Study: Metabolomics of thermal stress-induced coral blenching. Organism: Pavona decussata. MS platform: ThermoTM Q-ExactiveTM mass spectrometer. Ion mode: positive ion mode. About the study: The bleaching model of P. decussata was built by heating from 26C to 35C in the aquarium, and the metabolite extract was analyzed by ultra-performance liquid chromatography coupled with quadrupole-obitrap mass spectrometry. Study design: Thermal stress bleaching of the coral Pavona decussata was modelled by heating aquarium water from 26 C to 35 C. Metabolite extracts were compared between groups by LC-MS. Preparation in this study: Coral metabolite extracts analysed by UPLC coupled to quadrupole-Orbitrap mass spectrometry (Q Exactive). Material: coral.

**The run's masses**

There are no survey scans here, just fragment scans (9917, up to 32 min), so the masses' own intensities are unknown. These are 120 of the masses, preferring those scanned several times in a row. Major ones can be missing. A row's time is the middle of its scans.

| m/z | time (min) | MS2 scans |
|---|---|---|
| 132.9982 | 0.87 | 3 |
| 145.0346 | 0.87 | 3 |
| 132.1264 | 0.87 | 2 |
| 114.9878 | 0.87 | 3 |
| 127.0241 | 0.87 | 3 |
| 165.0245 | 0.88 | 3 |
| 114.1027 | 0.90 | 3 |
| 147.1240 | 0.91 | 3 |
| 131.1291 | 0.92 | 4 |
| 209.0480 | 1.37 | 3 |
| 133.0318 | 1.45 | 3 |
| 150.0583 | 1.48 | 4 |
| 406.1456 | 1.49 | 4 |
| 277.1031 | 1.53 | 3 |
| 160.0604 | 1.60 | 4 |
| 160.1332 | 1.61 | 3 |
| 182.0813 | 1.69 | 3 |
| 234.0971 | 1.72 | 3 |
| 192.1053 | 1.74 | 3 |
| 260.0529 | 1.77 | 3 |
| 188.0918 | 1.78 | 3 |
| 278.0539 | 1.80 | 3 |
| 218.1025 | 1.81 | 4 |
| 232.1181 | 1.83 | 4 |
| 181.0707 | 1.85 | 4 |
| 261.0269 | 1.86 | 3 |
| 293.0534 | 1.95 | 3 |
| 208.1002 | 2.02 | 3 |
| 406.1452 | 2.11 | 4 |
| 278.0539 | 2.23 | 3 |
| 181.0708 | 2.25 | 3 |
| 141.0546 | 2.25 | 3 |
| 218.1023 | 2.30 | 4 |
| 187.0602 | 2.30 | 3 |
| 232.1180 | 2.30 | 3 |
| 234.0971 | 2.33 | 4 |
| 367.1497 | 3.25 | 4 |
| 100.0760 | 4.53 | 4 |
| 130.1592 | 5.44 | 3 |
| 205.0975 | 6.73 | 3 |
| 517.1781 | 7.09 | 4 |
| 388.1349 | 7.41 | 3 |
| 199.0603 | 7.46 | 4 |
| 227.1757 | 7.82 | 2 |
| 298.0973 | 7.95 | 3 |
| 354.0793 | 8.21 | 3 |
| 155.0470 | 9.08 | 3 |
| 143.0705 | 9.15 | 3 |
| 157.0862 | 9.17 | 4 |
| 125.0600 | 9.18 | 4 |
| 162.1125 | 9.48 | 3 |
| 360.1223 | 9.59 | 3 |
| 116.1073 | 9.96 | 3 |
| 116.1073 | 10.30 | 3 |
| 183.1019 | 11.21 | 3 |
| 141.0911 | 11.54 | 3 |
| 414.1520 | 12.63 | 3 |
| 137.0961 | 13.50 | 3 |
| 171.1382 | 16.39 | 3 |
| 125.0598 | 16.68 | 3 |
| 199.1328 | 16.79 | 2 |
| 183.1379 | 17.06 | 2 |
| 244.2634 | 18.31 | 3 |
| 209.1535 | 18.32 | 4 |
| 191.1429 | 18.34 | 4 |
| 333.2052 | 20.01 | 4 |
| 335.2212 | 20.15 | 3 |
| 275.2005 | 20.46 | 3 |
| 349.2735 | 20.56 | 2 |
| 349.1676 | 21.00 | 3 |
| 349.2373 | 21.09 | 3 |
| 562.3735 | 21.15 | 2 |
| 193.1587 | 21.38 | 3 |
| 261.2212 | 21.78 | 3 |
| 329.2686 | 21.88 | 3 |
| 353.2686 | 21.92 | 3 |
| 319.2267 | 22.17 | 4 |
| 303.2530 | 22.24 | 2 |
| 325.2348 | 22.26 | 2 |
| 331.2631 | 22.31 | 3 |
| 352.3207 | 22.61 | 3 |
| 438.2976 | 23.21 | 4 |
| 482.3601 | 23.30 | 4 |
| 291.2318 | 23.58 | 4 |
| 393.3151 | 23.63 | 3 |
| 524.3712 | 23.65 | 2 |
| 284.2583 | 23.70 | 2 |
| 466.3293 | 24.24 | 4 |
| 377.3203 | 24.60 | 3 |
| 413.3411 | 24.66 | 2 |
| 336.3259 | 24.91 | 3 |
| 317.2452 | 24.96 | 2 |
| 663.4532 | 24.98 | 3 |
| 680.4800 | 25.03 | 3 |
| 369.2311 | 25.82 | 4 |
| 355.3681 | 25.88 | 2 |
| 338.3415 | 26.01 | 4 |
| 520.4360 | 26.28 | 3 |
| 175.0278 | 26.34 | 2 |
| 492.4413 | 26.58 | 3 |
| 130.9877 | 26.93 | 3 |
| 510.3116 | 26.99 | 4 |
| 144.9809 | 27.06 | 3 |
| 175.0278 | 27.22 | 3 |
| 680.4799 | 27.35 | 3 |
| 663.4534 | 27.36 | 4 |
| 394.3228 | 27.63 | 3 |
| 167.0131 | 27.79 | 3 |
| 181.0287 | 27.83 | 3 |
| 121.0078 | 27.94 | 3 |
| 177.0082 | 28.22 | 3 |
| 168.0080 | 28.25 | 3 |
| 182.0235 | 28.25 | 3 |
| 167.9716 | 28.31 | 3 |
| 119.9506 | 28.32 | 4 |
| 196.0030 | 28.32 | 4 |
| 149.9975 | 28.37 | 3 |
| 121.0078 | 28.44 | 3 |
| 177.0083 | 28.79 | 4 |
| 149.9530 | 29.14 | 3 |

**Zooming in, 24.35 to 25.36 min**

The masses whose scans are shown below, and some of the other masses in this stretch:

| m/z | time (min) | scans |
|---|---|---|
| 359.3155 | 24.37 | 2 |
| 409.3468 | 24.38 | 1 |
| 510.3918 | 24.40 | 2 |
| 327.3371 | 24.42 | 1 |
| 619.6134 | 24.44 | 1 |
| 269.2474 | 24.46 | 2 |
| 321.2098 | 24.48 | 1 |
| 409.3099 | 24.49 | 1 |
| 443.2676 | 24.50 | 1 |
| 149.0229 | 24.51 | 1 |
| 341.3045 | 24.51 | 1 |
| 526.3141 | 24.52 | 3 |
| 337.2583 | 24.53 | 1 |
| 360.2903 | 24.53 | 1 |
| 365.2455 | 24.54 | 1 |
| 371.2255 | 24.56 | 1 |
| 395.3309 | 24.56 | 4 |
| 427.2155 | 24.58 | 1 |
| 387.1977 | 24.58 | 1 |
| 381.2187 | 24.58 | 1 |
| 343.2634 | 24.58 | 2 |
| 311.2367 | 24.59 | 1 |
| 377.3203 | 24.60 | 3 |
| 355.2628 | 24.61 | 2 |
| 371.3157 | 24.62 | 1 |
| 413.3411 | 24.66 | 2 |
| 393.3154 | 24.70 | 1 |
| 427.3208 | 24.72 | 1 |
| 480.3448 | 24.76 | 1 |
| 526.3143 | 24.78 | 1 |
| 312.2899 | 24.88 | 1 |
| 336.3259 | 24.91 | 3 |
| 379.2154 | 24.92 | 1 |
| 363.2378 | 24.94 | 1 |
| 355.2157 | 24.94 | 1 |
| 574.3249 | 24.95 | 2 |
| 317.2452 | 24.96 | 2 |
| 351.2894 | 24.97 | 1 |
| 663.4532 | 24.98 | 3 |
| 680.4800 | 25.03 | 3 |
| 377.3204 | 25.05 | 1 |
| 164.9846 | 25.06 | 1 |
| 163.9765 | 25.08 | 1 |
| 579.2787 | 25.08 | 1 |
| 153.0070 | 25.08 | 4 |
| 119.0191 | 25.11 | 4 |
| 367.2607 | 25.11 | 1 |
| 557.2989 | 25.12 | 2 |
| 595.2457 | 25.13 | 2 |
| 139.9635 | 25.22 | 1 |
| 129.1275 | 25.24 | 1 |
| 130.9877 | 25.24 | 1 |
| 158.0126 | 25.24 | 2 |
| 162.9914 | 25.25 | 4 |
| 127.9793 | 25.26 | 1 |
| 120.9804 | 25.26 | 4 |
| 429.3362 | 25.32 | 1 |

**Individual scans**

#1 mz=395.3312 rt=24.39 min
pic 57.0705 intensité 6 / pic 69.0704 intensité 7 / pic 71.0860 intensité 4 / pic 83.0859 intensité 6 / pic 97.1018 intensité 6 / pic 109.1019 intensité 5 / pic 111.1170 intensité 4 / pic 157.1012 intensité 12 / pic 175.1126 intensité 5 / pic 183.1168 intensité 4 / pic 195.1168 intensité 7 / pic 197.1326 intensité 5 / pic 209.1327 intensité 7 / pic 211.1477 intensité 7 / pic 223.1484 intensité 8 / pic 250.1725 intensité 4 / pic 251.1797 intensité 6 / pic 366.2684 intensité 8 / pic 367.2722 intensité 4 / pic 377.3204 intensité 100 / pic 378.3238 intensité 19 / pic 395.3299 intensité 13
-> The ion is C28H43O+.
Fragment ions:
- 395.3299 C28H43O+ (precursor)
- 377.3204 C28H41+
- 251.1797 C19H23+
- 223.1484 C17H19+
- 211.1477 C16H19+
- 209.1327 C16H17+
- 197.1326 C15H17+
- 195.1168 C15H15+
- 183.1168 C14H15+
- 175.1126 C12H15O+
- 157.1012 C12H13+
- 109.1019 C8H13+
- 97.1018 C7H13+
- 83.0859 C6H11+
- 71.0860 C5H11+
- 69.0704 C5H9+
- 57.0705 C4H9+

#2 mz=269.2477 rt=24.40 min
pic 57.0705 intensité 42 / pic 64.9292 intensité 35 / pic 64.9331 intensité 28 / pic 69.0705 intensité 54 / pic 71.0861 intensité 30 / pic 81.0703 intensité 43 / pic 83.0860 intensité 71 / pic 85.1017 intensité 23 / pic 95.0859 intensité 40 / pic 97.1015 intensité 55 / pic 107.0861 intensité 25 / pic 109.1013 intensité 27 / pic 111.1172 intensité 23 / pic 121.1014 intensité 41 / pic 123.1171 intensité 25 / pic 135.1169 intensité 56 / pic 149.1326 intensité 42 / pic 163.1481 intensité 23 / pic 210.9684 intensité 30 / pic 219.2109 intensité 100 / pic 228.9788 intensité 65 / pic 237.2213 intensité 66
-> The ion is C17H33O2+. Class: Fatty Acyls.
Fragment ions:
- 237.2213 C16H29O+
- 219.2109 C16H27+
- 135.1169 C10H15+
- 123.1171 C9H15+
- 121.1014 C9H13+
- 111.1172 C8H15+
- 109.1013 C8H13+
- 107.0861 C8H11+
- 97.1015 C7H13+
- 95.0859 C7H11+
- 85.1017 C6H13+
- 83.0860 C6H11+
- 81.0703 C6H9+
- 71.0861 C5H11+
- 69.0705 C5H9+
- 57.0705 C4H9+

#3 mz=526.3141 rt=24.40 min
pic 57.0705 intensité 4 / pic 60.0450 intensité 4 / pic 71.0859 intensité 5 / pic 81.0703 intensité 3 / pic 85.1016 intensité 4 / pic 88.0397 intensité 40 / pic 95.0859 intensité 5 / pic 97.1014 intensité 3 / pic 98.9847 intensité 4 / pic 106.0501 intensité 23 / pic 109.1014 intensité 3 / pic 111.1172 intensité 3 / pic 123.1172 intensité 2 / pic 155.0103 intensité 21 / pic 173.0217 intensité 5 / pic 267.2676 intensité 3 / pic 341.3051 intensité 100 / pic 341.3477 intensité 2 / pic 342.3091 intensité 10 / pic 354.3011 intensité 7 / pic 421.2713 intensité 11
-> Tentative: LPS 18:0 (C24H48NO9P, [M+H]+). Branching and the place of the chain on the backbone are not determined. Belongs to lysophosphatidylserine.
Fragment ions:
- 421.2713 C21H42O6P+
- 354.3011 C21H40NO3+
- 341.3051 C21H41O3+
- 173.0217 C3H10O6P+
- 155.0103 C3H8O5P+
- 123.1172 C9H15+
- 111.1172 C8H15+
- 109.1014 C8H13+
- 106.0501 C3H8NO3+
- 98.9847 H4O4P+
- 97.1014 C7H13+
- 95.0859 C7H11+

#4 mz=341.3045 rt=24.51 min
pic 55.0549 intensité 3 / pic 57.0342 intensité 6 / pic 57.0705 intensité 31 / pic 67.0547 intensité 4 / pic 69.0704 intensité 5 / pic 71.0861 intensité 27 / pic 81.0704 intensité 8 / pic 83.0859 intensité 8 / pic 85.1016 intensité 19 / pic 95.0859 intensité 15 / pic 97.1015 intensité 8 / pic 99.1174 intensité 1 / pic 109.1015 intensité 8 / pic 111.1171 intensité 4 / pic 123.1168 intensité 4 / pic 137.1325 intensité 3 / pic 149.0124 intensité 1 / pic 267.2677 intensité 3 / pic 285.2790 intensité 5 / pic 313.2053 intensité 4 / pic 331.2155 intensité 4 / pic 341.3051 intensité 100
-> Probably MG 18:0, C21H42O4, as [M+H-H2O]+.
Fragment ions:
- 341.3051 C21H41O3+ (precursor)
- 285.2790 C18H37O2+
- 137.1325 C10H17+
- 123.1168 C9H15+
- 111.1171 C8H15+
- 109.1015 C8H13+
- 99.1174 C7H15+
- 97.1015 C7H13+
- 95.0859 C7H11+
- 85.1016 C6H13+
- 83.0859 C6H11+
- 81.0704 C6H9+
- 71.0861 C5H11+
- 69.0704 C5H9+
- 67.0547 C5H7+
- 57.0705 C4H9+
- 57.0342 C3H5O+
- 55.0549 C4H7+

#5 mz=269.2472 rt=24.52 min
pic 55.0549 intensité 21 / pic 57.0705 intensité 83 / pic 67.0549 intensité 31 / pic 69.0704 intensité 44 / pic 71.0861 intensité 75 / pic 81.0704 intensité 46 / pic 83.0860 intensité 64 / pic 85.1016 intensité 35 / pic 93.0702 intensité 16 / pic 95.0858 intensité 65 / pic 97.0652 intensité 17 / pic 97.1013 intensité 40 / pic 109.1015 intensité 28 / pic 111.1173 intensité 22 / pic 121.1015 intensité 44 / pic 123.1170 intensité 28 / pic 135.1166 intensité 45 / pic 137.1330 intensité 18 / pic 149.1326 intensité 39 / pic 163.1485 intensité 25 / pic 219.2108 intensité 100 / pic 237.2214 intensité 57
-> The ion is C17H33O2+.
Fragment ions:
- 237.2214 C16H29O+
- 219.2108 C16H27+
- 137.1330 C10H17+
- 135.1166 C10H15+
- 123.1170 C9H15+
- 121.1015 C9H13+
- 111.1173 C8H15+
- 109.1015 C8H13+
- 97.1013 C7H13+
- 97.0652 C6H9O+
- 95.0858 C7H11+
- 93.0702 C7H9+
- 85.1016 C6H13+
- 83.0860 C6H11+
- 81.0704 C6H9+
- 71.0861 C5H11+
- 69.0704 C5H9+
- 67.0549 C5H7+
- 57.0705 C4H9+
- 55.0549 C4H7+

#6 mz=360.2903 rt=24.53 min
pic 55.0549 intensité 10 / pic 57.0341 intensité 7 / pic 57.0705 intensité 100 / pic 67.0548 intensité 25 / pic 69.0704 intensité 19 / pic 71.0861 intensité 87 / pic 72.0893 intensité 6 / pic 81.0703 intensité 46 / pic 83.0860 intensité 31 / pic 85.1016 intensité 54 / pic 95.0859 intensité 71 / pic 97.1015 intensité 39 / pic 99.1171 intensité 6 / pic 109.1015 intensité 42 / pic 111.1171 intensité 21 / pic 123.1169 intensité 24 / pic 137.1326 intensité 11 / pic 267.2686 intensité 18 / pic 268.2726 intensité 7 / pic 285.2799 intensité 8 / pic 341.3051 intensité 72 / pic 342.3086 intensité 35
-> Best ion formula, uncertain: C23H38NO2+.
Fragment ions:
- 267.2686 C18H35O+
- 137.1326 C10H17+
- 123.1169 C9H15+
- 111.1171 C8H15+
- 109.1015 C8H13+
- 99.1171 C7H15+
- 97.1015 C7H13+
- 95.0859 C7H11+
- 85.1016 C6H13+
- 83.0860 C6H11+
- 81.0703 C6H9+
- 71.0861 C5H11+
- 69.0704 C5H9+
- 67.0548 C5H7+
- 57.0705 C4H9+
- 57.0341 C3H5O+
- 55.0549 C4H7+

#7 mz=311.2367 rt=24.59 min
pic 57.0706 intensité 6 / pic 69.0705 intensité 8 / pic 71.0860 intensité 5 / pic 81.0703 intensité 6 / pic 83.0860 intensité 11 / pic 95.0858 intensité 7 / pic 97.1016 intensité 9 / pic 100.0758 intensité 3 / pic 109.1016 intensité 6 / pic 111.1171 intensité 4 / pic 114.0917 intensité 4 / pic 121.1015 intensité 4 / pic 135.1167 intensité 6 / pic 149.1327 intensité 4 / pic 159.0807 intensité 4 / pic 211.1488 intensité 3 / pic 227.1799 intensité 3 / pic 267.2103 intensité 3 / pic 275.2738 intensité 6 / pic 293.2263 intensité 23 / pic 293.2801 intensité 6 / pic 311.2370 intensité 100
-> Best ion formula, uncertain: C22H31O+.
Fragment ions:
- 311.2370 C22H31O+ (precursor)
- 293.2263 C22H29+
- 267.2103 C20H27+
- 227.1799 C17H23+
- 211.1488 C16H19+
- 159.0807 C11H11O+
- 149.1327 C11H17+
- 135.1167 C10H15+
- 121.1015 C9H13+
- 111.1171 C8H15+
- 109.1016 C8H13+
- 97.1016 C7H13+
- 95.0858 C7H11+
- 83.0860 C6H11+
- 81.0703 C6H9+
- 71.0860 C5H11+
- 69.0705 C5H9+
- 57.0706 C4H9+

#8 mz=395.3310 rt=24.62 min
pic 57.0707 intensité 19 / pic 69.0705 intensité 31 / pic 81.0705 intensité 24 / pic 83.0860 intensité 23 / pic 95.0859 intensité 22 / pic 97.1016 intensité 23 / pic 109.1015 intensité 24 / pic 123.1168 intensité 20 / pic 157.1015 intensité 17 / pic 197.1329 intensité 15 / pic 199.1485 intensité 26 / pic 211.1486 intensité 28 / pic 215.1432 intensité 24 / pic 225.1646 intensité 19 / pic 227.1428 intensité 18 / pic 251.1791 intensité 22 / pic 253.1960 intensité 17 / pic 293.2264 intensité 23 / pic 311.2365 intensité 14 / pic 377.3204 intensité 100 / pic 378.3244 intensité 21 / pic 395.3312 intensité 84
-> The ion is C28H43O+.
Fragment ions:
- 395.3312 C28H43O+ (precursor)
- 377.3204 C28H41+
- 311.2365 C22H31O+
- 293.2264 C22H29+
- 253.1960 C19H25+
- 251.1791 C19H23+
- 227.1428 C16H19O+
- 225.1646 C17H21+
- 215.1432 C15H19O+
- 211.1486 C16H19+
- 199.1485 C15H19+
- 197.1329 C15H17+
- 157.1015 C12H13+
- 123.1168 C9H15+
- 109.1015 C8H13+
- 97.1016 C7H13+
- 95.0859 C7H11+
- 83.0860 C6H11+
- 81.0705 C6H9+
- 69.0705 C5H9+
- 57.0707 C4H9+

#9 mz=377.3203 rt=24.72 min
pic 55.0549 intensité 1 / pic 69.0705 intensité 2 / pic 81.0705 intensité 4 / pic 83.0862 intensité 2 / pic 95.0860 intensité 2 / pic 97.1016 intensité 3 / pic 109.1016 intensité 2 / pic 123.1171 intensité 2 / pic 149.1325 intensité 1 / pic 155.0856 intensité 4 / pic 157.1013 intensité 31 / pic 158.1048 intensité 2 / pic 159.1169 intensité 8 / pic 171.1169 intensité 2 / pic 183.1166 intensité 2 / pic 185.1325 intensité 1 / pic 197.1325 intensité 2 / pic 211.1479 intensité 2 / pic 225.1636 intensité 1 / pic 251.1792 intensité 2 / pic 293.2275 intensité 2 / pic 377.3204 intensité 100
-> The ion is C28H41+. Class: Steroids and steroid derivatives.
Fragment ions:
- 377.3204 C28H41+ (precursor)
- 293.2275 C22H29+
- 251.1792 C19H23+
- 225.1636 C17H21+
- 211.1479 C16H19+
- 197.1325 C15H17+
- 185.1325 C14H17+
- 183.1166 C14H15+
- 171.1169 C13H15+
- 159.1169 C12H15+
- 157.1013 C12H13+
- 155.0856 C12H11+
- 123.1171 C9H15+
- 109.1016 C8H13+
- 97.1016 C7H13+
- 95.0860 C7H11+
- 83.0862 C6H11+
- 81.0705 C6H9+
- 69.0705 C5H9+
- 55.0549 C4H7+

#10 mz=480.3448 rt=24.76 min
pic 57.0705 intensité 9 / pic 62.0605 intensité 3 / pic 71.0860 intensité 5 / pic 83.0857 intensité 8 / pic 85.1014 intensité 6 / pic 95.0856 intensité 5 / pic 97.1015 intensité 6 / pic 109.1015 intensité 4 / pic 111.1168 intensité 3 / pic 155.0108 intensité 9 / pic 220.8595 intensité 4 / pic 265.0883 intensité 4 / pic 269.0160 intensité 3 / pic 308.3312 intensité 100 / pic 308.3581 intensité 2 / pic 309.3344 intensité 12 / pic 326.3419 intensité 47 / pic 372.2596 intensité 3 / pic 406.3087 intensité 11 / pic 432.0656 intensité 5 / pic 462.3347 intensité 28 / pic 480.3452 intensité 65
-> Probably LPE O-19:1, C24H50NO6P, as [M+H]+.
Fragment ions:
- 480.3452 C24H51NO6P+ (precursor)
- 462.3347 C24H49NO5P+
- 406.3087 C21H45NO4P+
- 326.3419 C21H44NO+
- 308.3312 C21H42N+
- 155.0108 C3H8O5P+
- 109.1015 C8H13+
- 97.1015 C7H13+
- 95.0856 C7H11+
- 85.1014 C6H13+
- 83.0857 C6H11+
- 71.0860 C5H11+
- 57.0705 C4H9+

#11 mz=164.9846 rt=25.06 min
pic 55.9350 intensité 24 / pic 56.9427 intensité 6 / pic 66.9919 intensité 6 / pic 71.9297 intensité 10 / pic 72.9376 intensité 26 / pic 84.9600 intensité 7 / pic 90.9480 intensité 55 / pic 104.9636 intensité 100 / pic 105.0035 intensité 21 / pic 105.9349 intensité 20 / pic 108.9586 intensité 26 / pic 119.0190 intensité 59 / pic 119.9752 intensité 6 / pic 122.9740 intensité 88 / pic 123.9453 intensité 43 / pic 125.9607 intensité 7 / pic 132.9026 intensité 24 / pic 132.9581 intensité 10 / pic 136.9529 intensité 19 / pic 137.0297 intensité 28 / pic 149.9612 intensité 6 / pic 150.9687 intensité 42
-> Reads as inorganic or metal-containing ion.

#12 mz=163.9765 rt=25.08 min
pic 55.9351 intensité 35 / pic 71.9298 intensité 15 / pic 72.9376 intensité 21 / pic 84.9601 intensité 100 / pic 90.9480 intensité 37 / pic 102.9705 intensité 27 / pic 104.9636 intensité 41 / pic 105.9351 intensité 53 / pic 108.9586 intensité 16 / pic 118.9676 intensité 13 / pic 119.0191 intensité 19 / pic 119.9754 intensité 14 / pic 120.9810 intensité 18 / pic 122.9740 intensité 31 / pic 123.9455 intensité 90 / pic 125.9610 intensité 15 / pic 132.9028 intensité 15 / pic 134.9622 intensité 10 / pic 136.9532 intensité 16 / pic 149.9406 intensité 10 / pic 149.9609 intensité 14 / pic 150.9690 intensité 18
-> Reads as inorganic or metal-containing ion.

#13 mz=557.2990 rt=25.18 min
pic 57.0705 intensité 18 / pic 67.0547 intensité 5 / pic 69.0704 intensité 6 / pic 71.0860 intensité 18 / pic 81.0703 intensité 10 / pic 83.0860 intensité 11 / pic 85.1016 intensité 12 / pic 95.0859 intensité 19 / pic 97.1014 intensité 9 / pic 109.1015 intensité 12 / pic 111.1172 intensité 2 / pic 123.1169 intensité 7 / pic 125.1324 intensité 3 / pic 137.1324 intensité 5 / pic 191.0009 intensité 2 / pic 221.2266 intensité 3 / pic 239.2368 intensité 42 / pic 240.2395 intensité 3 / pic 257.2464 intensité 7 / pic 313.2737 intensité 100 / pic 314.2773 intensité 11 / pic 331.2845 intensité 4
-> Probably SQMG 16:0, C25H48O11S, as [M+H]+.
Fragment ions:
- 313.2737 C19H37O3+
- 239.2368 C16H31O+
- 137.1324 C10H17+
- 123.1169 C9H15+
- 109.1015 C8H13+
- 97.1014 C7H13+
- 95.0859 C7H11+
- 85.1016 C6H13+
- 83.0860 C6H11+
- 81.0703 C6H9+
- 71.0860 C5H11+
- 69.0704 C5H9+
- 67.0547 C5H7+
- 57.0705 C4H9+

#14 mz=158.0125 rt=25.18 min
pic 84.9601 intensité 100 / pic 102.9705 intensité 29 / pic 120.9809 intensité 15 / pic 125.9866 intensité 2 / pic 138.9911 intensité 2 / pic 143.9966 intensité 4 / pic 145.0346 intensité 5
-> Likely calcium adduct ion: CaC4H8NO3+.

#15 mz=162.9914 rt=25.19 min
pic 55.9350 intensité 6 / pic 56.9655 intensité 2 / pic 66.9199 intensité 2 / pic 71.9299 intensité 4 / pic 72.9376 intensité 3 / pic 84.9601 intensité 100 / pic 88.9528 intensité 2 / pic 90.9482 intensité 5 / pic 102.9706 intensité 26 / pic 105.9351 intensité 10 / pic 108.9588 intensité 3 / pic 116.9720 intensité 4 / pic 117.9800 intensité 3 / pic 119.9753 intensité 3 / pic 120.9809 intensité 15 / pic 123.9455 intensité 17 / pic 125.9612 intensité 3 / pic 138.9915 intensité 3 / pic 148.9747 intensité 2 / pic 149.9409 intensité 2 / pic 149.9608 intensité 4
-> Reads as inorganic or metal-containing ion.

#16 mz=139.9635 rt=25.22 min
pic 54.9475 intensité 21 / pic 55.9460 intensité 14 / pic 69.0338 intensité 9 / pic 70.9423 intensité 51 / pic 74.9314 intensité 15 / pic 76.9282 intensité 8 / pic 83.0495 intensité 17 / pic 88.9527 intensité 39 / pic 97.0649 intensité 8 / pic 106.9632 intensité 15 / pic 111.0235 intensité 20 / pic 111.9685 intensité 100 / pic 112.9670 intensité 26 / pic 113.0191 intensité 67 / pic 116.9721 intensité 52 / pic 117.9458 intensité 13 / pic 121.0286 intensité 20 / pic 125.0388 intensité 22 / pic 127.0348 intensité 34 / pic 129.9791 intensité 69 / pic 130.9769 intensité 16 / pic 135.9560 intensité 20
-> Neutral losses: CO to 111.9685. No formula scored well. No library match.

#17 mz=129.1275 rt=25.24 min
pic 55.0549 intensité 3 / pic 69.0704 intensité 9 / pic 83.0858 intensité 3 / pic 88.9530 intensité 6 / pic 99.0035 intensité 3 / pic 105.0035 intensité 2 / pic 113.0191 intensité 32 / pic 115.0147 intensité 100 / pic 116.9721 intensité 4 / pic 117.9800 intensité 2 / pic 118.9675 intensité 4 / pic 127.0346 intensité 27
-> Likely formula C8H16O ([M+H]+, ion C8H17O+). Much of the strong signal is not assigned to this ion.

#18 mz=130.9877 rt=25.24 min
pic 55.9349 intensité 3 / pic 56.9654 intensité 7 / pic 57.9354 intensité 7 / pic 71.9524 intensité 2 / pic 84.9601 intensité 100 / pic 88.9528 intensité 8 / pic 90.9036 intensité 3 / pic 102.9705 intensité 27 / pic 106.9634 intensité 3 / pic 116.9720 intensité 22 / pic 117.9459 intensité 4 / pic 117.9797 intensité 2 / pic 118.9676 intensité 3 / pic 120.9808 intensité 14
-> Reads as inorganic or metal-containing ion.

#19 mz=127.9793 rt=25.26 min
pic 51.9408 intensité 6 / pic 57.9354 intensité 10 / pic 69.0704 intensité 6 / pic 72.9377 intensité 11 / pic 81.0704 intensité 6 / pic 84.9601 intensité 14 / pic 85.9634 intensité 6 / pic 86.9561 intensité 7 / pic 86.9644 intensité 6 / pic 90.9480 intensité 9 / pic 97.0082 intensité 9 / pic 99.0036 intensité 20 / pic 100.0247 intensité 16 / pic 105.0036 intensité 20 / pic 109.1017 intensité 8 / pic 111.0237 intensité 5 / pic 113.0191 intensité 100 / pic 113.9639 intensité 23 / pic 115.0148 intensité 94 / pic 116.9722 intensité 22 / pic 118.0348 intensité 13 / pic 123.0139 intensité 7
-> No formula scored well. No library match.

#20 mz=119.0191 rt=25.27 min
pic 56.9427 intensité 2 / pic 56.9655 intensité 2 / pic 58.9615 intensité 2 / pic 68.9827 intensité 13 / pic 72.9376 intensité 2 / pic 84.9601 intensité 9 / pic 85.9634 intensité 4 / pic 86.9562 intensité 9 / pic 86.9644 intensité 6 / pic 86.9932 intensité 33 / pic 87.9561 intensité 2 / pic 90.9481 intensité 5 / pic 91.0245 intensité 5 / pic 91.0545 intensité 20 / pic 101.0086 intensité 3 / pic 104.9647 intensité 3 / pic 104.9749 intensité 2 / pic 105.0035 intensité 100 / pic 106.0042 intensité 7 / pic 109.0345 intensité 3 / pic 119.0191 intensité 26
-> Likely magnesium adduct ion: MgC2H7O4+.

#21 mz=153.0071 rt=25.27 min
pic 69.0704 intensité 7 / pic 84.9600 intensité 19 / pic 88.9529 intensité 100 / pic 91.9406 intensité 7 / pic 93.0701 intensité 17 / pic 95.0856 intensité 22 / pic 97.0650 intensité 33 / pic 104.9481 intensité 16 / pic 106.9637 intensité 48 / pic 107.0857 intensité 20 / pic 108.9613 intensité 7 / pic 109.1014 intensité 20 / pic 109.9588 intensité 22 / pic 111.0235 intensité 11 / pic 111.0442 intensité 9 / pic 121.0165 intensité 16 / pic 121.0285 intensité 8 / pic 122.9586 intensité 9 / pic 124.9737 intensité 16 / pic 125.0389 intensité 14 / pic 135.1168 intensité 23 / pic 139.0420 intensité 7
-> No formula scored well. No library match.

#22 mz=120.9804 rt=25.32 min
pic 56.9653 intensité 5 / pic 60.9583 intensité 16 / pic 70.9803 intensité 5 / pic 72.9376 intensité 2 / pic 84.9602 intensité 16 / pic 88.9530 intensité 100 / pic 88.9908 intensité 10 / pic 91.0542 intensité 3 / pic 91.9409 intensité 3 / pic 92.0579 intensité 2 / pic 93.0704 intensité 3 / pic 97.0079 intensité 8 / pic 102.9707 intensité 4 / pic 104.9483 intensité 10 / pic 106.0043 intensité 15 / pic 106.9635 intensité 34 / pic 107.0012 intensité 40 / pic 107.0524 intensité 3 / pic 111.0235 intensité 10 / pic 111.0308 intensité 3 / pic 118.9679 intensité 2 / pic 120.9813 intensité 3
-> Neutral losses: 2 H2O to 84.9602, C2H4O2 to 60.9583. No formula scored well. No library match.

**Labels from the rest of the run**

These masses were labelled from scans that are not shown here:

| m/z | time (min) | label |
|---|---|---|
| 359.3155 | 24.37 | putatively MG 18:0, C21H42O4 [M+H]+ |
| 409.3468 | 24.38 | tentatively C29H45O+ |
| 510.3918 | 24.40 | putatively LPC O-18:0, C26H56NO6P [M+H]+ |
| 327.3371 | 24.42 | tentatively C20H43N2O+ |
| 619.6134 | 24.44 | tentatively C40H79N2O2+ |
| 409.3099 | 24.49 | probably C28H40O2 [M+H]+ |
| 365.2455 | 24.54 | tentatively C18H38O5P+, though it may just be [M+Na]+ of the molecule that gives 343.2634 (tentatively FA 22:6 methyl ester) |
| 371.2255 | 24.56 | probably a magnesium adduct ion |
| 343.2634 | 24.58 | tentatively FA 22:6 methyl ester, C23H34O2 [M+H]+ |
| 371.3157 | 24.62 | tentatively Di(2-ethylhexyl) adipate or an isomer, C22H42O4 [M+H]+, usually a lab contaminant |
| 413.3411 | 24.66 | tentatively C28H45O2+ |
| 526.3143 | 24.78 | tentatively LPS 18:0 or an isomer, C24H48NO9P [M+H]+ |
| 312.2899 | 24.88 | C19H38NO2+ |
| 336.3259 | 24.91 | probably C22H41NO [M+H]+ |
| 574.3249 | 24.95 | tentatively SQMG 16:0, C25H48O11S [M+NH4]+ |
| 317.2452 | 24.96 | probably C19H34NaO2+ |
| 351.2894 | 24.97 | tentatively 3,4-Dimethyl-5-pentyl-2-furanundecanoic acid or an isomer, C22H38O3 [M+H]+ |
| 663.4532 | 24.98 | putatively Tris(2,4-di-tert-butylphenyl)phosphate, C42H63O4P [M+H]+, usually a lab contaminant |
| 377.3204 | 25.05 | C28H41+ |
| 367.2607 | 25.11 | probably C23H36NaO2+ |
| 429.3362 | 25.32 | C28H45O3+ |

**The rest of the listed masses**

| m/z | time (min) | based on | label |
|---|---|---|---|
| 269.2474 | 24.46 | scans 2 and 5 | C17H33O2+ |
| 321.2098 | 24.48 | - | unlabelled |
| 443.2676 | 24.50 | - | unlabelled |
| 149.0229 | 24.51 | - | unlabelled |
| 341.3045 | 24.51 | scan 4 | likely MG 18:0, C21H42O4 [M+H-H2O]+ |
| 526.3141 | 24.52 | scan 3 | tentatively LPS 18:0 or an isomer, C24H48NO9P [M+H]+ |
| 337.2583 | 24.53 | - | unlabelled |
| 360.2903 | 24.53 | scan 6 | tentatively C23H38NO2+ |
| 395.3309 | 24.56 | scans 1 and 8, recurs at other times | C28H43O+ (perhaps background, or a peak's tail) |
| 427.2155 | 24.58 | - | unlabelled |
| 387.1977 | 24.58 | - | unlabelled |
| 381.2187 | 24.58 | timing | probably [M+K]+ of the molecule that gives 343.2634 (tentatively FA 22:6 methyl ester) |
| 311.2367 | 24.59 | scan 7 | tentatively C22H31O+ |
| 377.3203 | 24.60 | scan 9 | C28H41+ |
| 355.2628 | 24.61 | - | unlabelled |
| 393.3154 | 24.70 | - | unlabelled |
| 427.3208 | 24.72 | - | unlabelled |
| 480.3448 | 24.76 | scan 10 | likely LPE O-19:1, C24H50NO6P [M+H]+ |
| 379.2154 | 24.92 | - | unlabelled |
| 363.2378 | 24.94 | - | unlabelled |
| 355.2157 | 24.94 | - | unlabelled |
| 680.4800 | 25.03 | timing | probably [M+NH4]+ of the molecule that gives 663.4532 (putatively Tris(2,4-di-tert-butylphenyl)phosphate), usually a lab contaminant |
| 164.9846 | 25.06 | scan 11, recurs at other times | probably an inorganic or metal-containing ion (perhaps background, or a peak's tail) |
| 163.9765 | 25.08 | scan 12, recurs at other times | probably an inorganic or metal-containing ion (perhaps background, or a peak's tail) |
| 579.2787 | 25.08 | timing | probably [M+Na]+ of the molecule that gives 557.2989 (likely SQMG 16:0) |
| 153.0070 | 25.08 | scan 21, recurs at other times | unlabelled (perhaps background, or a peak's tail) |
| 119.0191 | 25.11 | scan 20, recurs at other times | probably a magnesium adduct ion (perhaps background, or a peak's tail) |
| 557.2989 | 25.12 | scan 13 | likely SQMG 16:0, C25H48O11S [M+H]+ |
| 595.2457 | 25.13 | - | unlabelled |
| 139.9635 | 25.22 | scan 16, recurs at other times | unlabelled (perhaps background, or a peak's tail) |
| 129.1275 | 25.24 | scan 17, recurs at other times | probably C8H16O [M+H]+ (the spectrum may be mixed) (perhaps background, or a peak's tail) |
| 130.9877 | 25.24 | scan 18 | probably an inorganic or metal-containing ion |
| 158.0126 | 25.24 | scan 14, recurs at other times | probably a calcium adduct ion (perhaps background, or a peak's tail) |
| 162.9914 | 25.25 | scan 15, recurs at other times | probably an inorganic or metal-containing ion (perhaps background, or a peak's tail) |
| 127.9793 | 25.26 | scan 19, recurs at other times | unlabelled (perhaps background, or a peak's tail) |
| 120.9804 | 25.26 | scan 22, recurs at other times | unlabelled (perhaps background, or a peak's tail) |

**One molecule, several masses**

- At 24.58 min, 2 masses probably come from one molecule, tentatively FA 22:6 methyl ester (C23H34O2): 343.2634 [M+H]+ and 381.2187 [M+K]+.
- At 24.98 min, 2 masses probably come from one molecule, putatively Tris(2,4-di-tert-butylphenyl)phosphate (C42H63O4P), usually a lab contaminant: 663.4532 [M+H]+ and 680.4800 [M+NH4]+.
- At 25.12 min, 2 masses probably come from one molecule, likely SQMG 16:0 (C25H48O11S): 557.2989 [M+H]+ and 579.2787 [M+Na]+.